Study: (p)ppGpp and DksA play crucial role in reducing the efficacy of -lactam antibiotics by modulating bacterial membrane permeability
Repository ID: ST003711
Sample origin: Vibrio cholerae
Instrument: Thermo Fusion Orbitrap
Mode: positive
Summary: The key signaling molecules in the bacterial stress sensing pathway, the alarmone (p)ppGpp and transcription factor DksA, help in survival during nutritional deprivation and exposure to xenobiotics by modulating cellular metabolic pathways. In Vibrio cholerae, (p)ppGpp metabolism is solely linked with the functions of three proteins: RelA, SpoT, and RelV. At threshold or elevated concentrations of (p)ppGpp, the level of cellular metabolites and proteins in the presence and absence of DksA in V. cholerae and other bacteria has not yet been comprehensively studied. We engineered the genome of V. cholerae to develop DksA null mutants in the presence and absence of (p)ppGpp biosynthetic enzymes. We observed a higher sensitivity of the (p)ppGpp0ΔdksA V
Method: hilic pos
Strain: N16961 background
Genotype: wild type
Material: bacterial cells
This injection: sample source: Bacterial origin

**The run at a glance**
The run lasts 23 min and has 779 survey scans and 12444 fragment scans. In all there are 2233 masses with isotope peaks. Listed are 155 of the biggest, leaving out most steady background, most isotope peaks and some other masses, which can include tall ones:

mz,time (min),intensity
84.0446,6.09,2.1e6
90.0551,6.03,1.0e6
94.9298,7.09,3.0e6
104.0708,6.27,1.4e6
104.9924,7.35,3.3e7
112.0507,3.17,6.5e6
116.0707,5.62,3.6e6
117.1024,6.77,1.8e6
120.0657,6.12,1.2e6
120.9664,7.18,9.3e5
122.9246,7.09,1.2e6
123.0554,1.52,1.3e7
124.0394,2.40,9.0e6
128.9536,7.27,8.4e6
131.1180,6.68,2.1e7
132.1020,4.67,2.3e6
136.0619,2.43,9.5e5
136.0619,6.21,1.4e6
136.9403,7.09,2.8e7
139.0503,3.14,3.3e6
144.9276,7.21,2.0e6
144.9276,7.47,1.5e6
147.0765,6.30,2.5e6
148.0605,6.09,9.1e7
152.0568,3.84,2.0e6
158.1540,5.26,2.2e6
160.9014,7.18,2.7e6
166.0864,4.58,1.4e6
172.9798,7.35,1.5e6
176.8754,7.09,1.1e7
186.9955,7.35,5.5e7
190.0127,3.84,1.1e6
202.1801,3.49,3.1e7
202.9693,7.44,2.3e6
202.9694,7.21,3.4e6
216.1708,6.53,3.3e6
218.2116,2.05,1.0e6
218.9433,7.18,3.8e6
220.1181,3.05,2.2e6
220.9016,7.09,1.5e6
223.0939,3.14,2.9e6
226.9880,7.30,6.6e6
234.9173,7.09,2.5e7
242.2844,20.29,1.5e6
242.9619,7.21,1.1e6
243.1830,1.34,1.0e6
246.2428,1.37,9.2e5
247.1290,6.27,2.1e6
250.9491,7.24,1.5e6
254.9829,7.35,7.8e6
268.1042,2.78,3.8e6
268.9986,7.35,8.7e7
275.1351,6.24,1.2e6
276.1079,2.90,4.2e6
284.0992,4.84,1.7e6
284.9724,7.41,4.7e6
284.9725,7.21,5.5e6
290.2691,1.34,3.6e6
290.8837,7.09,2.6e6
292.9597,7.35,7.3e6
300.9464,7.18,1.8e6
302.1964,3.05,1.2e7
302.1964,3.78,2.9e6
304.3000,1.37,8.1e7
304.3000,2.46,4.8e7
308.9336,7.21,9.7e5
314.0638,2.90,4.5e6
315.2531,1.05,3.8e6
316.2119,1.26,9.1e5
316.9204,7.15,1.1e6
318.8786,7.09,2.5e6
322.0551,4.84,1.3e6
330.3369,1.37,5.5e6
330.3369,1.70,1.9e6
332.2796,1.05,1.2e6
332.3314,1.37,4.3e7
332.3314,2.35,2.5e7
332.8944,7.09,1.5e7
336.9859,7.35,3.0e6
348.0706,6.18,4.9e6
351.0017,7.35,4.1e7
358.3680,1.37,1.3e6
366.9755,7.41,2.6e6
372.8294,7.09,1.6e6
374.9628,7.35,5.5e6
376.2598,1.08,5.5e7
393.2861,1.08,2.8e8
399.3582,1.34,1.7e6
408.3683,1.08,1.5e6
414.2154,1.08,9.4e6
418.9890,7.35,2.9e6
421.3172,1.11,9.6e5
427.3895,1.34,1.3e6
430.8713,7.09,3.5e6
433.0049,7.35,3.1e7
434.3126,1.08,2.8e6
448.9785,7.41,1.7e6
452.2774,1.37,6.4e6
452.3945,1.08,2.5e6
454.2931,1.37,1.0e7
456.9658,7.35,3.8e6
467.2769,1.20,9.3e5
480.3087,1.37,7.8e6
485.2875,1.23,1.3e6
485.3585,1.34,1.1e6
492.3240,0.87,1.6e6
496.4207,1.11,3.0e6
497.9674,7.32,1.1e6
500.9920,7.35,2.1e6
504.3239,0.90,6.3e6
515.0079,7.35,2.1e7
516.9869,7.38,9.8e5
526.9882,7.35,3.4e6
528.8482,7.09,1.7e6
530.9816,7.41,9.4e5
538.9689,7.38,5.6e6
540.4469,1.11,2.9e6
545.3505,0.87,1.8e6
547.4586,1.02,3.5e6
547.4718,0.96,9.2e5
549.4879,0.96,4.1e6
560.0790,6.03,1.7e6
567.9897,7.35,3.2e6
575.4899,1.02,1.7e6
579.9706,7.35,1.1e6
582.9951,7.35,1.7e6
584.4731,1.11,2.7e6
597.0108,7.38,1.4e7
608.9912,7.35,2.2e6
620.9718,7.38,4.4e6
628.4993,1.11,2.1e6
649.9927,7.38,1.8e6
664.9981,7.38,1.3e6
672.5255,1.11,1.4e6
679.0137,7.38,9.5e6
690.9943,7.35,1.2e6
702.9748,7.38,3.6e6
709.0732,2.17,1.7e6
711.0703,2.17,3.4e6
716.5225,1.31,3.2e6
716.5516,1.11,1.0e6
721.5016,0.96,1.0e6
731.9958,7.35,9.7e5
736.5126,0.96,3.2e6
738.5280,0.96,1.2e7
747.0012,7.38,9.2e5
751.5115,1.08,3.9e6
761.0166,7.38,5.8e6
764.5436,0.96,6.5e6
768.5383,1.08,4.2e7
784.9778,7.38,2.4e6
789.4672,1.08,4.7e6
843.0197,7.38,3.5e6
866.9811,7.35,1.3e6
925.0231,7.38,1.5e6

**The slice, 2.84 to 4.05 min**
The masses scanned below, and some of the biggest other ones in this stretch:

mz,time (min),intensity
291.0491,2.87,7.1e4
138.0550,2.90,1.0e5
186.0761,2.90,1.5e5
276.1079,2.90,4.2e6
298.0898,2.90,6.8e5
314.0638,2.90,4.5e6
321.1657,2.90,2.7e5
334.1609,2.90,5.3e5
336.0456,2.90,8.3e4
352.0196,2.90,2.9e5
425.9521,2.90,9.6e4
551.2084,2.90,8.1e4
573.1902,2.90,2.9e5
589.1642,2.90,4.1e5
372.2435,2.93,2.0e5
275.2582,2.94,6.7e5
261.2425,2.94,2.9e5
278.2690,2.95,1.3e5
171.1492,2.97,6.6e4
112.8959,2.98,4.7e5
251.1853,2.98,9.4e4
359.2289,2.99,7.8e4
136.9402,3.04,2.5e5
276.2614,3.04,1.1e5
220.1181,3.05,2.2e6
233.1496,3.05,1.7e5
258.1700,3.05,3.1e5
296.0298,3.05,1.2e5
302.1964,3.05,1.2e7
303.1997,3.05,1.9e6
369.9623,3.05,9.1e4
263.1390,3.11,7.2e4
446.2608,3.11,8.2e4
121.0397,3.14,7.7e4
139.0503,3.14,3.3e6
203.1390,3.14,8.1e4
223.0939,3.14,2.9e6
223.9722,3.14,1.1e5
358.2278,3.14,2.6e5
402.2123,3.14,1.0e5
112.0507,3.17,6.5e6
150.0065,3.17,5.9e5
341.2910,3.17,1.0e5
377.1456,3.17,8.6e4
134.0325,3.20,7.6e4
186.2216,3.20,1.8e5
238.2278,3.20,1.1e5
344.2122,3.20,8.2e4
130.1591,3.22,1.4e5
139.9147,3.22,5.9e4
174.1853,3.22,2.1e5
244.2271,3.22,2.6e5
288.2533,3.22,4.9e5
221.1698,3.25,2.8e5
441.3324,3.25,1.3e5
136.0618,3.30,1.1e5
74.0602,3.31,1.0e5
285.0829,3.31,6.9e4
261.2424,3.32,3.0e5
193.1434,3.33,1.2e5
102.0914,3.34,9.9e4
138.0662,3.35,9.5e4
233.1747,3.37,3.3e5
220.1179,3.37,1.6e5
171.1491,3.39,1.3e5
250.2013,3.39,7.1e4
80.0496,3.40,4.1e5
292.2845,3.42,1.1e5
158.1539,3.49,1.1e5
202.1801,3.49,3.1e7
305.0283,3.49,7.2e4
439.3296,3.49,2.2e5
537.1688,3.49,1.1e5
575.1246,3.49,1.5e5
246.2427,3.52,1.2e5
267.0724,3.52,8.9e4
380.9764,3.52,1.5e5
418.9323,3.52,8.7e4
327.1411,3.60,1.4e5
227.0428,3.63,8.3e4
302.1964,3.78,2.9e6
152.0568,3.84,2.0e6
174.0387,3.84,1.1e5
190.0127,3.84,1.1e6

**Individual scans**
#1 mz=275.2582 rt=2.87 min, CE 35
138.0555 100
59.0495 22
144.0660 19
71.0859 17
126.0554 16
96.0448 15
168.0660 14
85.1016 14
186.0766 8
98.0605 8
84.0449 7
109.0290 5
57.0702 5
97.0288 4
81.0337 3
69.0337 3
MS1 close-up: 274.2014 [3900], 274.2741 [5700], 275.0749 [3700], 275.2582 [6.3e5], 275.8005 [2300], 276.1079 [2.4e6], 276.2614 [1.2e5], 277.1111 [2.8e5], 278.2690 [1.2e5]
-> Ion C16H35O3+, likely [M+H]+ of C16H34O3; structure open. Some main peaks are unassigned, so the spectrum may be mixed.

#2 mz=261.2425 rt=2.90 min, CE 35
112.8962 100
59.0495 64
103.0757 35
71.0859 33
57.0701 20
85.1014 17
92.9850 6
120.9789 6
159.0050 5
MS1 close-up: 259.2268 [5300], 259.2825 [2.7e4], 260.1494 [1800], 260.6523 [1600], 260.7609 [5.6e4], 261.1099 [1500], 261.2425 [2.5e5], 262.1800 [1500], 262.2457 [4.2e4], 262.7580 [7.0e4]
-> Ion C15H33O3+, likely [M+H]+ of C15H32O3; structure open. Confidence 0.95. Class: Organooxygen compounds.
Annotated peaks: 103.0757 = C5H11O2+; 85.1014 = C6H13+; 71.0859 = C5H11+; 59.0495 = C3H7O+; 57.0701 = C4H9+
Chance of each structure for C15H32O3 [M+H]+: 1-[2-(2-methoxyethoxy)ethoxy]decane, CCCCCCCCCCOCCOCCOC (0.45); something else (0.55)

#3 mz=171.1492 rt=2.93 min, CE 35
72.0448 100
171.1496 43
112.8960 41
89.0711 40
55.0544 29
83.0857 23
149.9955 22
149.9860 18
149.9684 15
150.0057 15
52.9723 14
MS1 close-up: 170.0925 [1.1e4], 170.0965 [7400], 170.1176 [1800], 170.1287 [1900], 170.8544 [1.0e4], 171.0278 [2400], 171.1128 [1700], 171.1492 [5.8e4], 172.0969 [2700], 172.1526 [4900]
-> Tentatively 3-Cyclohexyl-1,1-dimethylurea, CN(C)C(=O)NC1CCCCC1 (C9H18N2O, [M+H]+). Confidence 0.58.
Annotated peaks: 171.1496 = C9H19N2O+ (precursor); 89.0711 = C3H9N2O+; 83.0857 = C6H11+; 72.0448 = C3H6NO+; 55.0544 = C4H7+
Chance of each structure for C9H18N2O [M+H]+: 3-Cyclohexyl-1,1-dimethylurea, CN(C)C(=O)NC1CCCCC1 (0.58); N,N,4,4,6-pentamethyl-5,6-dihydro-1,3-oxazin-2-amine, CC1CC(C)(C)N=C(N(C)C)O1 (0.05); something else (0.37)

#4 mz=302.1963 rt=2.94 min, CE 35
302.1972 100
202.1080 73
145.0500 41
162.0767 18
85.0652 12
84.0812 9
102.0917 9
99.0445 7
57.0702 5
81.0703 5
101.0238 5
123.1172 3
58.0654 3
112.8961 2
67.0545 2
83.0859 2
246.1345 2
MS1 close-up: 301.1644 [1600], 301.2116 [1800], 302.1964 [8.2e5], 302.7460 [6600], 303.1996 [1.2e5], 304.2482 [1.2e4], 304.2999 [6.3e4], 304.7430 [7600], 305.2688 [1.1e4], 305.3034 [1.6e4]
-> Likely CC1(C)CC(O)CC(C)(C)N1CCOC(=O)CCC(=O)O (C15H27NO5, [M+H]+). Confidence 0.72.
Annotated peaks: 302.1972 = C15H28NO5+ (precursor); 202.1080 = C9H16NO4+; 162.0767 = C6H12NO4+; 145.0500 = C6H9O4+ (piece *CCOC(=O)CCC(=O)O); 123.1172 = C9H15+; 102.0917 = C5H12NO+; 101.0238 = C4H5O3+ (piece *C(=O)CCC(=O)O); 99.0445 = C5H7O2+; 85.0652 = C5H9O+; 84.0812 = C5H10N+ tetrahydropyridinium (piperidine type); 81.0703 = C6H9+; 58.0654 = C3H8N+; 57.0702 = C4H9+
Chance of each structure for C15H27NO5 [M+H]+: CC1(C)CC(O)CC(C)(C)N1CCOC(=O)CCC(=O)O (0.72); something else (0.28)

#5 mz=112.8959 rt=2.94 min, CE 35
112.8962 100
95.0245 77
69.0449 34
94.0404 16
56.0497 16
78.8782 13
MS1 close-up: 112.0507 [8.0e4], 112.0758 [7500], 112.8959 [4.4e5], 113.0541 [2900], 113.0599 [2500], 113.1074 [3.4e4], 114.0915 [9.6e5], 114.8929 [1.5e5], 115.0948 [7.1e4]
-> Formula: undetermined. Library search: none.

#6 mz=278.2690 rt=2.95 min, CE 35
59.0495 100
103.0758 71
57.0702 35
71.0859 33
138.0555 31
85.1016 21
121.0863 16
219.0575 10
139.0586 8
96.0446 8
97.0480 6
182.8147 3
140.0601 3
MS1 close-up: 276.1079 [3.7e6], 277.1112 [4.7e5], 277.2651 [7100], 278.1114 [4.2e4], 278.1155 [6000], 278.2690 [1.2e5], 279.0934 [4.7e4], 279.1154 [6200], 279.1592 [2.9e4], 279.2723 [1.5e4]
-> [M+NH4]+ of C15H32O3; a weak lead is 1-[2-(2-methoxyethoxy)ethoxy]decane, CCCCCCCCCCOCCOCCOC or something close to it. Confidence 0.63.
Annotated peaks: 121.0863 = C5H13O3+; 103.0758 = C5H11O2+; 85.1016 = C6H13+; 71.0859 = C5H11+; 59.0495 = C3H7O+; 57.0702 = C4H9+

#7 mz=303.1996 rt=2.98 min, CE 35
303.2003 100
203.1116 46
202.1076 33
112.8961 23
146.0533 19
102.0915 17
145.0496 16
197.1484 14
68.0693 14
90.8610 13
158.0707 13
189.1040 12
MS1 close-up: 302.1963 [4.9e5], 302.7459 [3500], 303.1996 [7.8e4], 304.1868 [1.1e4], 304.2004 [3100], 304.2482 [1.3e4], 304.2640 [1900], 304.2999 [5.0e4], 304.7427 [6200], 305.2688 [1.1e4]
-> Composition C15H28NO5+; not identified further. The selected precursor is its M+1 isotope peak.

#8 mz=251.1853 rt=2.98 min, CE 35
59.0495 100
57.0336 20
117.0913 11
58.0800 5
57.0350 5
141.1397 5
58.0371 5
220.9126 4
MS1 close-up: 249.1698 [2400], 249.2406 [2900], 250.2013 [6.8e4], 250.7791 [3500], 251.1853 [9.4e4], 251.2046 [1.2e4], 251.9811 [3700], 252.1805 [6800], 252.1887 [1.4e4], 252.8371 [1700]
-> [M+H]+ of C12H26O5; a weak lead is Tetrapropylene glycol, CC(O)COC(C)COC(C)COC(C)CO or something close to it. Confidence 0.51. Class: Organooxygen compounds.
Annotated peaks: 117.0913 = C6H13O2+; 59.0495 = C3H7O+; 57.0336 = C3H5O+
Chance of each structure for C12H26O5 [M+H]+: Tetrapropylene glycol, CC(O)COC(C)COC(C)COC(C)CO (0.38); CC(O)COCC(C)OC(C)COCC(C)O (0.07); 1-[2-[2-(2-hydroxypropoxy)propoxy]propoxy]propan-2-ol, CC(O)COCC(C)OCC(C)OCC(C)O (0.06); 3-[3-[3-(3-hydroxypropoxy)propoxy]propoxy]propan-1-ol, OCCCOCCCOCCCOCCCO (0.04); something else (0.45)

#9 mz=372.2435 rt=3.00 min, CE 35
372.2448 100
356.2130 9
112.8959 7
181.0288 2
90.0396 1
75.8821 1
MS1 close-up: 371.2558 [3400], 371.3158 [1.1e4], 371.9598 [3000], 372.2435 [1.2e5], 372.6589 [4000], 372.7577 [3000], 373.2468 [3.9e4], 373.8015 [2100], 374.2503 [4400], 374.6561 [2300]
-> Composition C25H30N3+; not identified further.

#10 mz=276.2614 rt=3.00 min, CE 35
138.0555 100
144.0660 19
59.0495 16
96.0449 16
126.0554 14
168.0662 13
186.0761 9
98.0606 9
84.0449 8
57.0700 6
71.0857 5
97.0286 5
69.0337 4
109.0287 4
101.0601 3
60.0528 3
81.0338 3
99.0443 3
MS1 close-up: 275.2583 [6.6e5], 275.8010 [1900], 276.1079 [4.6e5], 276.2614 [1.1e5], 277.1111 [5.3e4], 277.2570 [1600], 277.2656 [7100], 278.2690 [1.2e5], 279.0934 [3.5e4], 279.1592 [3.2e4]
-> Composition C16H35O3+; not identified further. The selected precursor is its M+1 isotope peak. The spectrum may be mixed.

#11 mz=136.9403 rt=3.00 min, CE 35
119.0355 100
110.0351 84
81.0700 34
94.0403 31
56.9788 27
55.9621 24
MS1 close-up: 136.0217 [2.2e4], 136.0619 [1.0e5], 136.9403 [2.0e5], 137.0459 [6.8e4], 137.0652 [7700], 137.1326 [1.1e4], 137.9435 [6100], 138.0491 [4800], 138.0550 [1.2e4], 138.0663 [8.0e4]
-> Formula: undetermined. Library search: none.

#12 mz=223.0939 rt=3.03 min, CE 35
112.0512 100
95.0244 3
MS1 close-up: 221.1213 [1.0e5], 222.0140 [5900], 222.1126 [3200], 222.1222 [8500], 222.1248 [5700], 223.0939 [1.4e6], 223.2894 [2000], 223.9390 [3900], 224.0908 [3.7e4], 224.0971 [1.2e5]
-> Composition C8H11N6O2+; not identified further. Confidence 1.00. Class: Diazines.
Annotated peaks: 112.0512 = C4H6N3O+

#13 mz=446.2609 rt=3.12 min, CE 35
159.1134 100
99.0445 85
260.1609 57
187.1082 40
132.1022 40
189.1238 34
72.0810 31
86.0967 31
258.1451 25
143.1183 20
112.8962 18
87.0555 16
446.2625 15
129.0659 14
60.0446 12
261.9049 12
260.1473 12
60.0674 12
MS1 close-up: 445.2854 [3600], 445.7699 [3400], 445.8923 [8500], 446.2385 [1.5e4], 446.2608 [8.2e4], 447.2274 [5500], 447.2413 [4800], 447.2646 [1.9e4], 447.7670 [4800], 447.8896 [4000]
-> Ion C19H36N5O7+, likely [M+H]+ of C19H35N5O7; structure open. Confidence 0.93.
Annotated peaks: 446.2625 = C19H36N5O7+ (precursor); 260.1609 = C11H22N3O4+; 258.1451 = C11H20N3O4+; 189.1238 = C8H17N2O3+; 187.1082 = C8H15N2O3+; 159.1134 = C7H15N2O2+; 143.1183 = C7H15N2O+; 132.1022 = C6H14NO2+; 129.0659 = C5H9N2O2+; 99.0445 = C5H7O2+; 87.0555 = C3H7N2O+; 86.0967 = C5H12N+; 72.0810 = C4H10N+; 60.0446 = C2H6NO+

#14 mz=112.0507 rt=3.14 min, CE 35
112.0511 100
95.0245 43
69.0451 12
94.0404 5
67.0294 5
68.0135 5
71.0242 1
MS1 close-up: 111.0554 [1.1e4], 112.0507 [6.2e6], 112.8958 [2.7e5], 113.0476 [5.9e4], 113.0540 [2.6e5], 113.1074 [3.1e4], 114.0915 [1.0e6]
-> [M+H]+ of Cytosine (C4H5N3O); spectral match. [nH]1c(O)nccc1=N. (Organoheterocyclic compounds / Diazines).
Annotated peaks: 112.0511 = C4H6N3O+ (precursor); 95.0245 = C4H3N2O+; 94.0404 = C4H4N3+; 71.0242 = C2H3N2O+; 69.0451 = C3H5N2+; 68.0135 = C3H2NO+; 67.0294 = C3H3N2+

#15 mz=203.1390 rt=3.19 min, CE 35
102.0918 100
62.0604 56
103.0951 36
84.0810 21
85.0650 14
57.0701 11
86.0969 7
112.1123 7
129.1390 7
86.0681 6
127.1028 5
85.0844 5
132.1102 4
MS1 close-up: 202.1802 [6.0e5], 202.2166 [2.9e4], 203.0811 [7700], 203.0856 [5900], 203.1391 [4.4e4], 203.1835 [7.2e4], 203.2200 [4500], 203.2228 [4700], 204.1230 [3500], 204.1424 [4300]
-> Composition C9H19N2O3+; not identified further. Confidence 0.97.
Annotated peaks: 129.1390 = C7H17N2+; 112.1123 = C7H14N+; 102.0918 = C5H12NO+; 86.0969 = C5H12N+; 85.0650 = C5H9O+; 84.0810 = C5H10N+; 62.0604 = C2H8NO+; 57.0701 = C4H9+

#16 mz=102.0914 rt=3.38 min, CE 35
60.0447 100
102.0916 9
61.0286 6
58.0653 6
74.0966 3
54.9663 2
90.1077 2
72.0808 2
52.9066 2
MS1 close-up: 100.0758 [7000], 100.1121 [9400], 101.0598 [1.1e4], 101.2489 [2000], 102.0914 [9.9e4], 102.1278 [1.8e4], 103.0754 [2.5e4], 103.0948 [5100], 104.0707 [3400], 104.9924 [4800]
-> Composition C5H12NO+; not identified further. Possibly formed in the source. Confidence 1.00.
Annotated peaks: 102.0916 = C5H12NO+ (precursor); 60.0447 = C2H6NO+; 58.0653 = C3H8N+

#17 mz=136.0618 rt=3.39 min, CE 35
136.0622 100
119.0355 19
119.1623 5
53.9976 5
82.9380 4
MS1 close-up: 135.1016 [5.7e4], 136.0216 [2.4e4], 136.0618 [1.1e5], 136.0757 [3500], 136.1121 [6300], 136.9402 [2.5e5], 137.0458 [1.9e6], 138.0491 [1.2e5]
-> Composition C5H6N5+; not identified further. Confidence 1.00.
Annotated peaks: 136.0622 = C5H6N5+ (precursor); 119.0355 = C5H3N4+

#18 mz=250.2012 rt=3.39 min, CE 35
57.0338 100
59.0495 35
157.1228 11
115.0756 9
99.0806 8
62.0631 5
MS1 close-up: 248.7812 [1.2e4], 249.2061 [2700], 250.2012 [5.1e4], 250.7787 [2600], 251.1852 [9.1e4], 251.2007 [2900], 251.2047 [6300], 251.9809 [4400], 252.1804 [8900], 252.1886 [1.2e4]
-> Best ion formula, uncertain: C12H28NO4+. Confidence 0.67.
Annotated peaks: 157.1228 = C9H17O2+; 115.0756 = C6H11O2+; 99.0806 = C6H11O+; 59.0495 = C3H7O+; 57.0338 = C3H5O+

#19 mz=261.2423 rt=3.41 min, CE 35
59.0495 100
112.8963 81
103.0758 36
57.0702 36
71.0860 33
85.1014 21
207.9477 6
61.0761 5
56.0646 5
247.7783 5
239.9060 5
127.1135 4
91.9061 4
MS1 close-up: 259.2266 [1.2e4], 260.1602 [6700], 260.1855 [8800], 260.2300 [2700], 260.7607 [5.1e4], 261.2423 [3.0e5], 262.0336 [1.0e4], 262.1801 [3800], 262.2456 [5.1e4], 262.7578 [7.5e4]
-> Ion C15H33O3+, likely [M+H]+ of C15H32O3; structure open. Confidence 0.96. Class: Organooxygen compounds.
Annotated peaks: 103.0758 = C5H11O2+; 85.1014 = C6H13+; 71.0860 = C5H11+; 59.0495 = C3H7O+; 57.0702 = C4H9+
Chance of each structure for C15H32O3 [M+H]+: 1-[2-(2-methoxyethoxy)ethoxy]decane, CCCCCCCCCCOCCOCCOC (0.45); something else (0.55)

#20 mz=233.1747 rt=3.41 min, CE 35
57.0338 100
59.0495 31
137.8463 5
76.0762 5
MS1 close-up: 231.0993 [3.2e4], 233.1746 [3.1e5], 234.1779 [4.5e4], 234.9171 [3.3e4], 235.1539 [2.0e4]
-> Composition C12H25O4+; not identified further. Confidence 0.93.
Annotated peaks: 59.0495 = C3H7O+; 57.0338 = C3H5O+
Chance of each structure: CC=COC(C)COCC(C)OCC(C)O as [M+H]+ (in silico) (0.07); Tetrapropylene glycol, CC(O)COC(C)COC(C)COC(C)CO as [M+H-H2O]+ (0.05); something else (0.88)

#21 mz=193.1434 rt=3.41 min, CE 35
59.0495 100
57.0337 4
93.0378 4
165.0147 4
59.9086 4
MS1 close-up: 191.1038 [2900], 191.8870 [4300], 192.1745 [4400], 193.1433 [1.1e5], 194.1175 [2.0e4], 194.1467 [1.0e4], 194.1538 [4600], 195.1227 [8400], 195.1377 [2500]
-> Composition C9H21O4+; not identified further. Confidence 0.98.
Annotated peaks: 59.0495 = C3H7O+; 57.0337 = C3H5O+

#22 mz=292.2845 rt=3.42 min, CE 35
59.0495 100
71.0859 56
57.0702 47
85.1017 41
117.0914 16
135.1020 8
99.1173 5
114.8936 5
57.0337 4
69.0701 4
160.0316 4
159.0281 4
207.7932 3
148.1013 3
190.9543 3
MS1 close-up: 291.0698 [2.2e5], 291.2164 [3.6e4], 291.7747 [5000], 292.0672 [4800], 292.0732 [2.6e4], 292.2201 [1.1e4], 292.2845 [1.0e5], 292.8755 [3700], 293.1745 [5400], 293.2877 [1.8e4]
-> Ion C16H38NO3+, likely [M+NH4]+ of C16H34O3; structure open. Confidence 0.95.
Annotated peaks: 135.1020 = C6H15O3+; 117.0914 = C6H13O2+; 99.1173 = C7H15+; 85.1017 = C6H13+; 71.0859 = C5H11+; 69.0701 = C5H9+; 59.0495 = C3H7O+; 57.0702 = C4H9+; 57.0337 = C3H5O+

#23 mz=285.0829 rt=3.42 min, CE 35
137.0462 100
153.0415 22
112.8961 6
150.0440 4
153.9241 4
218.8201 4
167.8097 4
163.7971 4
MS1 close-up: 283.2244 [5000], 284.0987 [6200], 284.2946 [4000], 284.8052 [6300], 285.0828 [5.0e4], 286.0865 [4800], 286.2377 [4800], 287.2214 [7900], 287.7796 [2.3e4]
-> Best ion formula, uncertain: C10H13N4O6+. Confidence 0.80.
Annotated peaks: 153.0415 = C5H5N4O2+; 137.0462 = C5H5N4O+

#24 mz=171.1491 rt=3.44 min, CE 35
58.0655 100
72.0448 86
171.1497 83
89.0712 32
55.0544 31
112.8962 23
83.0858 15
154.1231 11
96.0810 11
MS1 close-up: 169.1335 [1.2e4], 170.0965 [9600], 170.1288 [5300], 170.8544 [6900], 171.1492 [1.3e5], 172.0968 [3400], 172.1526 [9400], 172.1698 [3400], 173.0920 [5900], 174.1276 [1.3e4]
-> Ion C9H19N2O+, likely [M+H]+ of C9H18N2O; structure open. Confidence 0.81.
Annotated peaks: 171.1497 = C9H19N2O+ (precursor); 154.1231 = C9H16NO+; 96.0810 = C6H10N+; 89.0712 = C3H9N2O+; 83.0858 = C6H11+; 72.0448 = C3H6NO+; 58.0655 = C3H8N+; 55.0544 = C4H7+
Chance of each structure for C9H18N2O [M+H]+: CC1(C)CC(=NO)CC(C)(C)N1 (0.10); something else (0.90)

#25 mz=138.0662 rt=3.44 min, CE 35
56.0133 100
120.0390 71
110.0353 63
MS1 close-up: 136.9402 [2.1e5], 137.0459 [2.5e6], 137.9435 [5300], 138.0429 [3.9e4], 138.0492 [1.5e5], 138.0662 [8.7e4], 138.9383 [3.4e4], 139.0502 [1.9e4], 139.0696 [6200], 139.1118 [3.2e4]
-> Composition C6H8N3O+; not identified further. Confidence 0.99.
Annotated peaks: 110.0353 = C4H4N3O+; 56.0133 = C2H2NO+

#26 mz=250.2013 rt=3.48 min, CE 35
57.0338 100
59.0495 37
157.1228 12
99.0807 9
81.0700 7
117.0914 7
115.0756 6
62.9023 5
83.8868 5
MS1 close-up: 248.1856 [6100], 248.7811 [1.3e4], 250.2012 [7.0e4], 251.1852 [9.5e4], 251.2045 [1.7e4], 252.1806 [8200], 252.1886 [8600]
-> Best ion formula, uncertain: C12H28NO4+. Confidence 0.67.
Annotated peaks: 157.1228 = C9H17O2+; 117.0914 = C6H13O2+; 115.0756 = C6H11O2+; 99.0807 = C6H11O+; 81.0700 = C6H9+; 59.0495 = C3H7O+; 57.0338 = C3H5O+

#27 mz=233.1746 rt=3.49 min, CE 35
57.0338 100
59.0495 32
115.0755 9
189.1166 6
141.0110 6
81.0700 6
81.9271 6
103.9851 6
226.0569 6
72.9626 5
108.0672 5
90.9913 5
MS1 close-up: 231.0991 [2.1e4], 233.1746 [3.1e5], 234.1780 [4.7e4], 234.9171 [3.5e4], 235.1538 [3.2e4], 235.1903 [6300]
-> Composition C12H25O4+; not identified further. Confidence 0.98.
Annotated peaks: 115.0755 = C6H11O2+; 81.0700 = C6H9+; 59.0495 = C3H7O+; 57.0338 = C3H5O+
Chance of each structure: C=CCOCC(C)OCC(C)OCC(C)O as [M+H]+ (0.05); Tetrapropylene glycol, CC(O)COC(C)COC(C)COC(C)CO as [M+H-H2O]+ (0.05); something else (0.90)

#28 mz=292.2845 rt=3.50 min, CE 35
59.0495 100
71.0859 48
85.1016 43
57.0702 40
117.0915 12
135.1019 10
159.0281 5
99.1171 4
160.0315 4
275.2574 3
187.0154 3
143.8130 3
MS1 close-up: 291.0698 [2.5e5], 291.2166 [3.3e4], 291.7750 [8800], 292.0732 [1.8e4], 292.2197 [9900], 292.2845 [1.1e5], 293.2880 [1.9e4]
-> Ion C16H38NO3+, likely [M+NH4]+ of C16H34O3; structure open. Confidence 0.95.
Annotated peaks: 135.1019 = C6H15O3+; 117.0915 = C6H13O2+; 85.1016 = C6H13+; 71.0859 = C5H11+; 59.0495 = C3H7O+; 57.0702 = C4H9+

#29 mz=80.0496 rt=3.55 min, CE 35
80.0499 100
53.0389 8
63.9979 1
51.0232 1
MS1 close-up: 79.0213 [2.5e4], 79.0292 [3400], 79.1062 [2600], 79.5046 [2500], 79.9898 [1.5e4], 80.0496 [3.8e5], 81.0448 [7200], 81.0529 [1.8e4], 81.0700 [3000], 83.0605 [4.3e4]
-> Composition C5H6N+; not identified further. Confidence 1.00.
Annotated peaks: 80.0499 = C5H6N+ (precursor); 53.0389 = C4H5+; 51.0232 = C4H3+

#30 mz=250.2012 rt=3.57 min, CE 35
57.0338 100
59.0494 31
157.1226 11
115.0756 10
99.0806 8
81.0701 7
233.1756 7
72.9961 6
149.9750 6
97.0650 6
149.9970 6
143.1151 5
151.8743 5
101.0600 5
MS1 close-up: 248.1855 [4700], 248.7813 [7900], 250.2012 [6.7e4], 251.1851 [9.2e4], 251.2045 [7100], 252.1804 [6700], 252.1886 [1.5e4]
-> Best ion formula, uncertain: C12H28NO4+. Confidence 0.67.
Annotated peaks: 233.1756 = C12H25O4+; 157.1226 = C9H17O2+; 115.0756 = C6H11O2+; 101.0600 = C5H9O2+; 99.0806 = C6H11O+; 97.0650 = C6H9O+; 81.0701 = C6H9+; 59.0494 = C3H7O+; 57.0338 = C3H5O+
Chance of each structure for C12H24O4 [M+NH4]+: C=CCOCC(C)OCC(C)OCC(C)O (0.31); 2-[2-(2-prop-2-enoxypropoxy)propoxy]propan-1-ol, C=CCOC(C)COC(C)COC(C)CO (0.05); something else (0.64)

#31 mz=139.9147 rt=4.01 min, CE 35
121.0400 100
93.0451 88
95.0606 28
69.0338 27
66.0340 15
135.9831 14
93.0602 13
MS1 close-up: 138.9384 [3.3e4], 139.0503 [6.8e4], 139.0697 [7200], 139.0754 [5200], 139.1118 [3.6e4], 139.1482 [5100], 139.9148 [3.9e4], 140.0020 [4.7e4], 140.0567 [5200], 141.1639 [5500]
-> Formula: undetermined. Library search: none. The spectrum may be mixed.

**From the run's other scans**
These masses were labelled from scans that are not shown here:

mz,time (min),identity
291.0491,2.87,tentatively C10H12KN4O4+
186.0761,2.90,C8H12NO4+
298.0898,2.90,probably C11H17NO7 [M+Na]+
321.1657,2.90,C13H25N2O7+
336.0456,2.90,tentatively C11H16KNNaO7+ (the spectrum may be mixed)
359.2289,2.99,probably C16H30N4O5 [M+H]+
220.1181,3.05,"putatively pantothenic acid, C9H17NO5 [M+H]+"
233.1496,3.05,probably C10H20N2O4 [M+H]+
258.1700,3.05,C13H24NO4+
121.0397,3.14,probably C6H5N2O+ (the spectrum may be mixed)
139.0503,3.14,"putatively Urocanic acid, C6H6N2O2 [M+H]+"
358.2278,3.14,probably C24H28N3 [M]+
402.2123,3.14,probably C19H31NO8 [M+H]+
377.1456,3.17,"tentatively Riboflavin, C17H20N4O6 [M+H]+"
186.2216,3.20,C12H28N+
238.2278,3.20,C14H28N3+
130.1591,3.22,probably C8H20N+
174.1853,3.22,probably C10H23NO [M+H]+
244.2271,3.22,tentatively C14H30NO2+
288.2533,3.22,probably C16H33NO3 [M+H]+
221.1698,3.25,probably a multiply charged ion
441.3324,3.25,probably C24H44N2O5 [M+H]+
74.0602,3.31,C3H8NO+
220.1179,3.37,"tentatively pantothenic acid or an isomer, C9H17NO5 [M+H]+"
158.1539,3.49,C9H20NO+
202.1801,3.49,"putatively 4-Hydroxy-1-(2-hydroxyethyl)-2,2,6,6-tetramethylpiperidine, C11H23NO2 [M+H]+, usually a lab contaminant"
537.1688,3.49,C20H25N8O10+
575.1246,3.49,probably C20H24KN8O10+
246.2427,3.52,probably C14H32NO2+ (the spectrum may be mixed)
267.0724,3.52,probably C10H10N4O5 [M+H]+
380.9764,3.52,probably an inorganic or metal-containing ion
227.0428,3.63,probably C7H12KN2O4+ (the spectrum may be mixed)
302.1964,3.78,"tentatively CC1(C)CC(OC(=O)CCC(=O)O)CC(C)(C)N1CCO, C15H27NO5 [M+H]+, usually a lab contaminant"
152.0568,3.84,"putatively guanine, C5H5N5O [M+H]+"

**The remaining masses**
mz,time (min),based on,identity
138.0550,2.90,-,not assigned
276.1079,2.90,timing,probably [M+H]+ of the molecule that gives 298.0898 (C11H17NO7)
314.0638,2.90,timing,probably [M+K]+ of the molecule that gives 298.0898 (C11H17NO7)
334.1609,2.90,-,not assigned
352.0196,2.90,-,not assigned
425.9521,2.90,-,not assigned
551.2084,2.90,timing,probably [2M+H]+ of the molecule that gives 298.0898 (C11H17NO7)
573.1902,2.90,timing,probably [2M+Na]+ of the molecule that gives 298.0898 (C11H17NO7)
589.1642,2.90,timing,probably [2M+K]+ of the molecule that gives 298.0898 (C11H17NO7)
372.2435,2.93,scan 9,probably C25H30N3+
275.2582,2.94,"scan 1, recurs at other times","probably C16H34O3 [M+H]+ (the spectrum may be mixed) (perhaps background, or a peak's tail)"
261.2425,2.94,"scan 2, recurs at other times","probably C15H32O3 [M+H]+ (perhaps background, or a peak's tail)"
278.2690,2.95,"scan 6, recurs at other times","tentatively 1-[2-(2-methoxyethoxy)ethoxy]decane or an isomer, C15H32O3 [M+NH4]+, usually a lab contaminant (perhaps background, or a peak's tail)"
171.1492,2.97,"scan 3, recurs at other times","tentatively 3-Cyclohexyl-1,1-dimethylurea, C9H18N2O [M+H]+ (perhaps background, or a peak's tail)"
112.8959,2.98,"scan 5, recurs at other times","not assigned (perhaps background, or a peak's tail)"
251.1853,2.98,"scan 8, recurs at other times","tentatively Tetrapropylene glycol or an isomer, C12H26O5 [M+H]+, usually a lab contaminant (perhaps background, or a peak's tail)"
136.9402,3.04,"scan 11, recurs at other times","not assigned (perhaps background, or a peak's tail)"
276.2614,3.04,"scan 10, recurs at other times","perhaps an isotope peak of C16H35O3+ (perhaps background, or a peak's tail)"
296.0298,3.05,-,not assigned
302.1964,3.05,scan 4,"likely CC1(C)CC(O)CC(C)(C)N1CCOC(=O)CCC(=O)O, C15H27NO5 [M+H]+, usually a lab contaminant"
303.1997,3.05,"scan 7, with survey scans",probably an isotope peak of 302.1964
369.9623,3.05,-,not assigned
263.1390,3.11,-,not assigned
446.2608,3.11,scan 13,probably C19H35N5O7 [M+H]+
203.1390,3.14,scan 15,C9H19N2O3+
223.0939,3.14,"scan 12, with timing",probably [2M+H]+ of the molecule that gives 112.0507 (putatively Cytosine)
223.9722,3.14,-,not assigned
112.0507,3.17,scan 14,"putatively Cytosine, C4H5N3O [M+H]+"
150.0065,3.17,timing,probably [M+K]+ of the molecule that gives 112.0507 (putatively Cytosine)
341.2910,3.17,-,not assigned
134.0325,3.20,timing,probably [M+Na]+ of the molecule that gives 112.0507 (putatively Cytosine)
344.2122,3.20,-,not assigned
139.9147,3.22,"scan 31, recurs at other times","not assigned (perhaps background, or a peak's tail)"
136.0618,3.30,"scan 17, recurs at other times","C5H6N5+ (perhaps background, or a peak's tail)"
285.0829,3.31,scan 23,tentatively C10H13N4O6+
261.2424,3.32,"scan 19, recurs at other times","probably C15H32O3 [M+H]+ (perhaps background, or a peak's tail)"
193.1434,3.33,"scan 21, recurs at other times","C9H21O4+ (perhaps background, or a peak's tail)"
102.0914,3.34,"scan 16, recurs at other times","C5H12NO+ (perhaps background, or a peak's tail)"
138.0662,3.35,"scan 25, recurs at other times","C6H8N3O+ (perhaps background, or a peak's tail)"
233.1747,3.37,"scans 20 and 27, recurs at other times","C12H25O4+ (perhaps background, or a peak's tail)"
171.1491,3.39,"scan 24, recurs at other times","probably C9H18N2O [M+H]+ (perhaps background, or a peak's tail)"
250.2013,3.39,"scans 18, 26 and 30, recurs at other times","tentatively C12H28NO4+ (perhaps background, or a peak's tail)"
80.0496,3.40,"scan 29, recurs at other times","C5H6N+ (perhaps background, or a peak's tail)"
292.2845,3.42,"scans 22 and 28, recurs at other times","probably C16H34O3 [M+NH4]+ (perhaps background, or a peak's tail)"
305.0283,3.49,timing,probably [M+K]+ of the molecule that gives 267.0724 (C10H10N4O5)
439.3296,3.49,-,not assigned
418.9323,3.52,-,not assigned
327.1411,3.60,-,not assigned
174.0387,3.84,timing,probably [M+Na]+ of the molecule that gives 152.0568 (putatively guanine)
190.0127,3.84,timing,probably [M+K]+ of the molecule that gives 152.0568 (putatively guanine)

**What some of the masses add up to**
- At 2.90 min, 6 masses probably come from one molecule, C11H17NO7: 298.0898 [M+Na]+, 276.1079 [M+H]+, 314.0638 [M+K]+, 551.2084 [2M+H]+, 573.1902 [2M+Na]+ and 589.1642 [2M+K]+.
- At 3.17 min, 4 masses probably come from one molecule, putatively Cytosine (C4H5N3O): 112.0507 [M+H]+, 134.0325 [M+Na]+, 150.0065 [M+K]+ and 223.0939 [2M+H]+.
- At 3.52 min, 2 masses probably come from one molecule, C10H10N4O5: 267.0724 [M+H]+ and 305.0283 [M+K]+.
- At 3.84 min, 3 masses probably come from one molecule, putatively guanine (C5H5N5O): 152.0568 [M+H]+, 174.0387 [M+Na]+ and 190.0127 [M+K]+.